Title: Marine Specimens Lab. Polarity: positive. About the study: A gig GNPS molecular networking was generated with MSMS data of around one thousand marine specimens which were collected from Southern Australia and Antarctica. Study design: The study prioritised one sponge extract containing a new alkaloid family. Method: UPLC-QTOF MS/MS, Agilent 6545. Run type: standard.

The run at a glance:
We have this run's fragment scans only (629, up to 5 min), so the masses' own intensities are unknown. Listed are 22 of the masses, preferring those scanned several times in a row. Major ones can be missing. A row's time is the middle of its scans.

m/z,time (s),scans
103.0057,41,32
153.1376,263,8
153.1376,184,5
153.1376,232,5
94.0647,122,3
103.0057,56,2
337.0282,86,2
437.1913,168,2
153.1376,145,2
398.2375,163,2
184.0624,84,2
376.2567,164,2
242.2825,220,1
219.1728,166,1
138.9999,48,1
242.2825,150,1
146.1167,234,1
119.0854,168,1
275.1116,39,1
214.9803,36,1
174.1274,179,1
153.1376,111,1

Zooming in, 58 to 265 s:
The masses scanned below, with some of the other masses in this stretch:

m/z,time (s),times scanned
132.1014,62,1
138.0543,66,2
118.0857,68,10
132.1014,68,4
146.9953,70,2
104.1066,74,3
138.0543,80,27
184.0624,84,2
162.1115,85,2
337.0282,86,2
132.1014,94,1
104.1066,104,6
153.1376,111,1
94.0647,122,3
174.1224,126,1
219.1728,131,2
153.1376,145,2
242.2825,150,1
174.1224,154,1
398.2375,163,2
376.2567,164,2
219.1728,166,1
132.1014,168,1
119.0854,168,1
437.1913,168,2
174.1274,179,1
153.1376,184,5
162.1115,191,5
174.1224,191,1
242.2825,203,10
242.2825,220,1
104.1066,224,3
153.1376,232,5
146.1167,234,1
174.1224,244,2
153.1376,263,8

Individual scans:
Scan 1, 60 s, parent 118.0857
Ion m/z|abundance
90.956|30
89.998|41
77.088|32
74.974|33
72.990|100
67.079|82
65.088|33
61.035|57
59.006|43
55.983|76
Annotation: Best ion formula, uncertain: C5H12NO2+. Much of the strong signal is not assigned to this ion.

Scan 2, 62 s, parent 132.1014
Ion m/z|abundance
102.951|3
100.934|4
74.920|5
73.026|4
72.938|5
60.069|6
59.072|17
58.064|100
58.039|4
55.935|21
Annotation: Likely formula C6H13NO2 ([M+H]+, ion C6H14NO2+). (p = 0.71). Class: Carboxylic acids and derivatives.
Peak assignments:
- 58.064: C3H8N+ (C3H6O2 lost)

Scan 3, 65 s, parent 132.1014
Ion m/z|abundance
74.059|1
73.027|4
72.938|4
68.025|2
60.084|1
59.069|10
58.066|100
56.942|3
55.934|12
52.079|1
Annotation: Likely formula C6H13NO2 ([M+H]+, ion C6H14NO2+). (p = 0.71).
Possible structures (probability):
- Alanine betaine, CC(C(=O)[O-])[N+](C)(C)C as [M+H]+ 0.20
- (2-methoxy-2-oxoethyl)-trimethylazanium, COC(=O)C[N+](C)(C)C as [M]+ 0.06
- Beta-alanine betaine, C[N+](C)(C)CCC(=O)[O-] as [M+H]+ 0.05
- (3-hydroxy-2-oxopropyl)-trimethylazanium, C[N+](C)(C)CC(=O)CO as [M]+ 0.03
- not listed 0.66
Peak assignments:
- 58.066: C3H8N+ (C3H6O2 lost)

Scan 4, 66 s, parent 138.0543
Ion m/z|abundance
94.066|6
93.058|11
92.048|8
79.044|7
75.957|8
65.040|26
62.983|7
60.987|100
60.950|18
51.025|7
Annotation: Composition C7H8NO2+; not identified further. A better scan would help confirm this. Much of the strong signal is not assigned to this ion.

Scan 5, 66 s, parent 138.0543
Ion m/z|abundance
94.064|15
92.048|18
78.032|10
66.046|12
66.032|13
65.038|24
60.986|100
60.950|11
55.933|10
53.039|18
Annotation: Composition C7H8NO2+; not identified further. Much of the strong signal is not assigned to this ion.

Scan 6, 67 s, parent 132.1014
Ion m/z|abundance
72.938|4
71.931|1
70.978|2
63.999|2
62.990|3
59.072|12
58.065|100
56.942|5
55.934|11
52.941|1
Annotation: Likely formula C6H13NO2 ([M+H]+, ion C6H14NO2+). (p = 0.73). Class: Carboxylic acids and derivatives.
Peak assignments:
- 58.065: C3H8N+ (C3H6O2 lost)

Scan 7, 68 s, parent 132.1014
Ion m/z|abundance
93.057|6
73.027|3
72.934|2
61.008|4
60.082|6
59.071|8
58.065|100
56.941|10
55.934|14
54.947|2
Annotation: Likely formula C6H13NO2 ([M+H]+, ion C6H14NO2+). (p = 0.72). Class: Carboxylic acids and derivatives.
Peak assignments:
- 58.065: C3H8N+ (C3H6O2 lost)

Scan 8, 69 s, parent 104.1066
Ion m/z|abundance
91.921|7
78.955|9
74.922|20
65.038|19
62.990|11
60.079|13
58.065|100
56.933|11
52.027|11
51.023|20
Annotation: Composition C5H14NO+; not identified further. A better scan would help confirm this.

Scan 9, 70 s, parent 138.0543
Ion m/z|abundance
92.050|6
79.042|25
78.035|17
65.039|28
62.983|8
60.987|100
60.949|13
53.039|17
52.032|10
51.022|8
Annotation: Composition C7H8NO2+; not identified further. Much of the strong signal is not assigned to this ion.

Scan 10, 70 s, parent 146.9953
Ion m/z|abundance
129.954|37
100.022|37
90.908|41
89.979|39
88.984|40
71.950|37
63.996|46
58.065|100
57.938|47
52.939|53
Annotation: Likely inorganic or metal-containing ion. A better scan would help confirm this. (p = 0.77)

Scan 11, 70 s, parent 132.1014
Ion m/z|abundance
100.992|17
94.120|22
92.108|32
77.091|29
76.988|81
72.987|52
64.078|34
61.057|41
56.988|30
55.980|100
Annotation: Composition C6H14NO2+; not identified further. Much of the strong signal is not assigned to this ion.

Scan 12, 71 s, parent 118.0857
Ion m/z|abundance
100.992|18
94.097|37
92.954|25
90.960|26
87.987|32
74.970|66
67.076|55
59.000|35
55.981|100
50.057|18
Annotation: Best ion formula, uncertain: C5H12NO2+. Much of the strong signal is not assigned to this ion.

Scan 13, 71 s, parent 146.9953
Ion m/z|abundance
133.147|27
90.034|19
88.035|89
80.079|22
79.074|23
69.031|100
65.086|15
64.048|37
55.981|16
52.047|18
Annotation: Likely inorganic or metal-containing ion. A better scan would help confirm this. (p = 0.77)

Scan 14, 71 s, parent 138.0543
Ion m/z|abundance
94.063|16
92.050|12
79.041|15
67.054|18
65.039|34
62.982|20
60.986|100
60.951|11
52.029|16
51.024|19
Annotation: Composition C7H8NO2+; not identified further. Much of the strong signal is not assigned to this ion.

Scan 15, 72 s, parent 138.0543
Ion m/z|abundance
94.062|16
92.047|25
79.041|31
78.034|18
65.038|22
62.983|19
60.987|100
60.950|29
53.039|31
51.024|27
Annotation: Composition C7H8NO2+; not identified further. A better scan would help confirm this. Much of the strong signal is not assigned to this ion.

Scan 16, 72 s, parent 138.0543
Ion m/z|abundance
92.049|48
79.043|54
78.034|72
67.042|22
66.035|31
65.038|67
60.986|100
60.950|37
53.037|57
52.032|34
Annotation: Composition C7H8NO2+; not identified further. (p = 1.00). Class: Pyridines and derivatives.
Peak assignments:
- 53.037: C4H5+ (C3H3NO2 lost)
- 65.038: C5H5+ (C2H3NO2 lost)
- 66.035: C4H4N+ (C3H4O2 lost)
- 78.034: C5H4N+ (C2H4O2 lost)
- 92.049: C6H6N+ (CH2O2 lost)

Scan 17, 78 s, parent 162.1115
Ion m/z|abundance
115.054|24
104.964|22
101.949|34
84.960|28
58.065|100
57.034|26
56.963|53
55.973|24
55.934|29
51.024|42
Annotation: Composition C7H16NO3+; not identified further. Much of the strong signal is not assigned to this ion.

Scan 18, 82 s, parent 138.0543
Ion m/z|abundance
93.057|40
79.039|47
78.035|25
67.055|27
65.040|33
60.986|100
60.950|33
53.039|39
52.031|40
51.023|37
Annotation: Composition C7H8NO2+; not identified further.

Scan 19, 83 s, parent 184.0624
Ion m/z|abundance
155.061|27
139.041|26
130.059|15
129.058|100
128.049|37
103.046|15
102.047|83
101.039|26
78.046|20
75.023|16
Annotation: Neutral losses: CH3NO to 139.041. Fragments with one fitting formula: 128.049 C9H6N+.

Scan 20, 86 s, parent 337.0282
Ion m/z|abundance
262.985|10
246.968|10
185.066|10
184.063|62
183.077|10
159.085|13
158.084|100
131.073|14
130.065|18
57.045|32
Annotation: Best ion formula, uncertain: C13H14BrN4O2+. (p = 0.65).
Possible structures for C13H13BrN4O2 [M+H]+ (probability):
- C[N+]1=C(N)NCC1c1c(C(=O)[O-])[nH]c2ccc(Br)cc12 0.44
- not listed 0.56
Peak assignments:
- 57.045: C2H5N2+
- 130.065: C9H8N+

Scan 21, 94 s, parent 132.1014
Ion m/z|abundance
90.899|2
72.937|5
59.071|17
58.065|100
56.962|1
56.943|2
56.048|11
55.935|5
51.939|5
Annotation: Likely formula C6H13NO2 ([M+H]+, ion C6H14NO2+). (p = 0.72). Class: Carboxylic acids and derivatives.
Peak assignments:
- 58.065: C3H8N+ (C3H6O2 lost)

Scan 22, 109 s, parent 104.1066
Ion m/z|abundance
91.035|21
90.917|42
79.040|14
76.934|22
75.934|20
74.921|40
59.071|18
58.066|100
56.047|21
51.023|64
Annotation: Composition C5H14NO+; not identified further. A better scan would help confirm this. Much of the strong signal is not assigned to this ion.

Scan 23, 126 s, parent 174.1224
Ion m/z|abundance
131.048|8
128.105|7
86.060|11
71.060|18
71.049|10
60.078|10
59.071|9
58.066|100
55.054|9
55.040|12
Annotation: Best ion formula, uncertain: C7H16N3O2+. (p = 0.83).
Peak assignments:
- 55.054: C4H7+
- 58.066: C3H8N+
- 71.049: C4H7O+
- 71.060: C3H7N2+
- 86.060: C4H8NO+ (C3H8N2O lost)

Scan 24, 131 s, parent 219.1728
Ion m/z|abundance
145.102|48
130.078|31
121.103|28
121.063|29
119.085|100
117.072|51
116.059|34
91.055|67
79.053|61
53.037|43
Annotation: Composition C15H23O+; not identified further.

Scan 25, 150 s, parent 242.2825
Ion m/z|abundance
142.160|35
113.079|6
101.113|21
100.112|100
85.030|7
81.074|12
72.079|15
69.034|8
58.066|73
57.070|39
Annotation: [M]+ of C16H36N; best candidate, uncertain: Tetrabutylammonium, CCCC[N+](CCCC)(CCCC)CCCC. (p = 0.56). Class: Organonitrogen compounds.
Possible structures for C16H36N [M]+ (probability):
- Tetrabutylammonium, CCCC[N+](CCCC)(CCCC)CCCC 0.56
- not listed 0.44
Peak assignments:
- 57.070: C4H9+
- 58.066: C3H8N+
- 72.079: C4H10N+
- 100.112: C6H14N+
- 142.160: C9H20N+

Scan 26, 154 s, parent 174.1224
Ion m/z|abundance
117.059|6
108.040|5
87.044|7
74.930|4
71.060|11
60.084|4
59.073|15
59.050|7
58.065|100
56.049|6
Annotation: Best ion formula, uncertain: C7H16N3O2+. (p = 0.83).
Peak assignments:
- 56.049: C3H6N+
- 58.065: C3H8N+
- 59.050: C3H7O+
- 71.060: C3H7N2+
- 87.044: C4H7O2+ (C3H9N3 lost)

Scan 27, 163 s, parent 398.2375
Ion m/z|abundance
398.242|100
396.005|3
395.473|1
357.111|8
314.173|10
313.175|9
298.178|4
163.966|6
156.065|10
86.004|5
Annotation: [M+Na]+ of C21H33N3O3; best candidate, uncertain: CC(C)(C)C(=O)Nc1cc(NC(=O)C(C)(C)C)cc(NC(=O)C(C)(C)C)c1. This ion alone may not settle the call. (p = 0.63).
Peak assignments:
- 156.065: C7H10NO3+
- 313.175: C18H26NaO3+ (C3H7N3 lost)
- 398.242: C21H33N3NaO3+ precursor

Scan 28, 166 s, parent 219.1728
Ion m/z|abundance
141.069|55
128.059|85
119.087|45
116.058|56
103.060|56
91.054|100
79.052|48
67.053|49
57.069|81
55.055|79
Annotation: Composition C15H23O+; not identified further. Much of the strong signal is not assigned to this ion.

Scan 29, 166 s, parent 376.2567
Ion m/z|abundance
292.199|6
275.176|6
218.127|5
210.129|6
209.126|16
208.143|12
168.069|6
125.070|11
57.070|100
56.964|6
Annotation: Appears at about the same time as scan 27, and the two masses fit one molecule, C21H33N3O3, as [M+Na]+ there and [M+H]+ here. The ion is then C21H34N3O3+.
Possible structures for C21H33N3O3 [M+H]+ (probability):
- CC(C)(C)C(=O)Nc1cc(NC(=O)C(C)(C)C)cc(NC(=O)C(C)(C)C)c1 0.27
- not listed 0.73
Peak assignments:
- 57.070: C4H9+
- 125.070: C6H9N2O+
- 208.143: C11H18N3O+
- 209.126: C11H17N2O2+
- 218.127: C12H16N3O+
- 275.176: C16H23N2O2+

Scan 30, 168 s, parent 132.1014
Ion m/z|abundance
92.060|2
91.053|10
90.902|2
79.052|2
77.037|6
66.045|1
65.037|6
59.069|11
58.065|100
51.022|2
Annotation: Composition C6H14NO2+; not identified further. (p = 0.98). Class: Carboxylic acids and derivatives. A better scan would help confirm this.
Peak assignments:
- 58.065: C3H8N+ (C3H6O2 lost)

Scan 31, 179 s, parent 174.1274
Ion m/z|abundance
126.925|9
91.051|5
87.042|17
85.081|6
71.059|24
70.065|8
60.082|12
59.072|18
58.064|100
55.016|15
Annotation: Best ion formula, uncertain: C12H16N+. (p = 0.55).
Possible structures (probability):
- N-(2,3-dihydro-1H-inden-1-yl)propan-1-imine, CCC=NC1CCc2ccccc21 as [M+H]+ 0.39
- Phendimetrazine, CC1C(c2ccccc2)OCCN1C as [M+H-H2O]+ 0.04
- not listed 0.57
Peak assignments:
- 58.064: C3H8N+
- 60.082: C3H10N+
- 70.065: C4H8N+

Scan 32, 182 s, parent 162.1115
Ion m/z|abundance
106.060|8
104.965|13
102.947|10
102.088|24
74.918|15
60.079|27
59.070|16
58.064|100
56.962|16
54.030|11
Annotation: Composition C7H16NO3+; not identified further. Much of the strong signal is not assigned to this ion.

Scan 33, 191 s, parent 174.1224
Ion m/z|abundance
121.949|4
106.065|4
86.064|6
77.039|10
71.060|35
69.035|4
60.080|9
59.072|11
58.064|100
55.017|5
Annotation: Best ion formula, uncertain: C7H16N3O2+. (p = 0.83).
Peak assignments:
- 55.017: C3H3O+
- 58.064: C3H8N+
- 60.080: C3H10N+
- 71.060: C3H7N2+
- 77.039: C6H5+

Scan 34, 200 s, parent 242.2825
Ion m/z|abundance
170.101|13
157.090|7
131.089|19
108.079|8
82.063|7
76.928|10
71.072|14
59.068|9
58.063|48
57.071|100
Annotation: Best ion formula, uncertain: C16H36N+. (p = 0.90). Class: Organonitrogen compounds.
Peak assignments:
- 57.071: C4H9+

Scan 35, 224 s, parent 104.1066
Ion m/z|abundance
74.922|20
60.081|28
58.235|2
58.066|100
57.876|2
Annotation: Composition C5H14NO+; not identified further. (p = 1.00). Class: Organonitrogen compounds.
Peak assignments:
- 58.066: C3H8N+ (C2H6O lost)
- 60.081: C3H10N+ (C2H4O lost)

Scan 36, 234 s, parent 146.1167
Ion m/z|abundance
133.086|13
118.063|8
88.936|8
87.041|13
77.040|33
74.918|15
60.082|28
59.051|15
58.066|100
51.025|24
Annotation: Composition C7H16NO2+; not identified further. Much of the strong signal is not assigned to this ion.

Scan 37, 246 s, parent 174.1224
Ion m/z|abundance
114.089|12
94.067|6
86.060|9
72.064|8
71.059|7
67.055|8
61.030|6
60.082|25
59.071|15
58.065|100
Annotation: Best ion formula, uncertain: C7H16N3O2+. (p = 0.83).
Peak assignments:
- 58.065: C3H8N+
- 60.082: C3H10N+
- 61.030: C2H5O2+
- 67.055: C5H7+
- 71.059: C3H7N2+
- 86.060: C4H8NO+ (C3H8N2O lost)

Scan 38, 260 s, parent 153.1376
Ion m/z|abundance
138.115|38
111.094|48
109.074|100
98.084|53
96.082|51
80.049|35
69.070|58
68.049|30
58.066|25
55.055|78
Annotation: Composition C9H17N2+; not identified further. (p = 0.99). Class: Azepanes.
Peak assignments:
- 55.055: C4H7+ (C5H10N2 lost)
- 58.066: C3H8N+ (C6H9N lost)
- 68.049: C4H6N+ (C5H11N lost)
- 69.070: C5H9+ (C4H8N2 lost)
- 80.049: C5H6N+ (C4H11N lost)
- 96.082: C6H10N+ (C3H7N lost)

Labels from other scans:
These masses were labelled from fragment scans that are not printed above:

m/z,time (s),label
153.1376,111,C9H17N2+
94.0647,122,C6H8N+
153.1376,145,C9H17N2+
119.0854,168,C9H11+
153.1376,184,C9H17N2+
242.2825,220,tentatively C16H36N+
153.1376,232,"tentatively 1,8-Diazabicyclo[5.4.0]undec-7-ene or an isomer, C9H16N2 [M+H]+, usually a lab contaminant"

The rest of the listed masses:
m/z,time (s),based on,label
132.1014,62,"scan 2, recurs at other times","probably C6H13NO2 [M+H]+ (perhaps background, or a peak's tail)"
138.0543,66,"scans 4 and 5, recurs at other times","probably C7H8NO2+ (the spectrum may be mixed) (perhaps background, or a peak's tail)"
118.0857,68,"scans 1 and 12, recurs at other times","tentatively C5H12NO2+ (the spectrum may be mixed) (perhaps background, or a peak's tail)"
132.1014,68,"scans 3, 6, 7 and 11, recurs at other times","probably C6H13NO2 [M+H]+ (perhaps background, or a peak's tail)"
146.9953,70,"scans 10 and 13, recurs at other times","probably an inorganic or metal-containing ion (perhaps background, or a peak's tail)"
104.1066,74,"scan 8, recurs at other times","probably C5H14NO+ (perhaps background, or a peak's tail)"
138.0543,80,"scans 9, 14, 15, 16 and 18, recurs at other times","probably C7H8NO2+ (the spectrum may be mixed) (perhaps background, or a peak's tail)"
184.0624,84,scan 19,unassigned
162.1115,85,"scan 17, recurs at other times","probably C7H16NO3+ (the spectrum may be mixed) (perhaps background, or a peak's tail)"
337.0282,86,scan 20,tentatively C13H14BrN4O2+
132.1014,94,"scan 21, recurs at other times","probably C6H13NO2 [M+H]+ (perhaps background, or a peak's tail)"
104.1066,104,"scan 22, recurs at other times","probably C5H14NO+ (the spectrum may be mixed) (perhaps background, or a peak's tail)"
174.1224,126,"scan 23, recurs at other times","tentatively C7H16N3O2+ (perhaps background, or a peak's tail)"
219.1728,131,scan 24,probably C15H23O+
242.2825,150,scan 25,"tentatively Tetrabutylammonium, C16H36N [M]+, usually a lab contaminant"
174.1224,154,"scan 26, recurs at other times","tentatively C7H16N3O2+ (perhaps background, or a peak's tail)"
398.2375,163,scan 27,"tentatively CC(C)(C)C(=O)Nc1cc(NC(=O)C(C)(C)C)cc(NC(=O)C(C)(C)C)c1, C21H33N3O3 [M+Na]+, usually a lab contaminant"
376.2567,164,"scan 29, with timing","probably [M+H]+ of the molecule that gives 398.2375 (C21H33N3O3), usually a lab contaminant"
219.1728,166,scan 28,probably C15H23O+ (the spectrum may be mixed)
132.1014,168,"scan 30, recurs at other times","probably C6H14NO2+ (perhaps background, or a peak's tail)"
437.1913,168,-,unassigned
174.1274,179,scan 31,tentatively C12H16N+
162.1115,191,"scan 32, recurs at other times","probably C7H16NO3+ (the spectrum may be mixed) (perhaps background, or a peak's tail)"
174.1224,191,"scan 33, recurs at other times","tentatively C7H16N3O2+ (perhaps background, or a peak's tail)"
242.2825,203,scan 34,tentatively C16H36N+
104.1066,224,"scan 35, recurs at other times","C5H14NO+ (perhaps background, or a peak's tail)"
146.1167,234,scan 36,probably C7H16NO2+ (the spectrum may be mixed)
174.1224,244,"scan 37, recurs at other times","tentatively C7H16N3O2+ (perhaps background, or a peak's tail)"
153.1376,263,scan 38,C9H17N2+

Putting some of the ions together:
- At 163 s, 2 masses probably come from one molecule, tentatively CC(C)(C)C(=O)Nc1cc(NC(=O)C(C)(C)C)cc(NC(=O)C(C)(C)C)c1 (C21H33N3O3), usually a lab contaminant: 398.2375 [M+Na]+ and 376.2567 [M+H]+.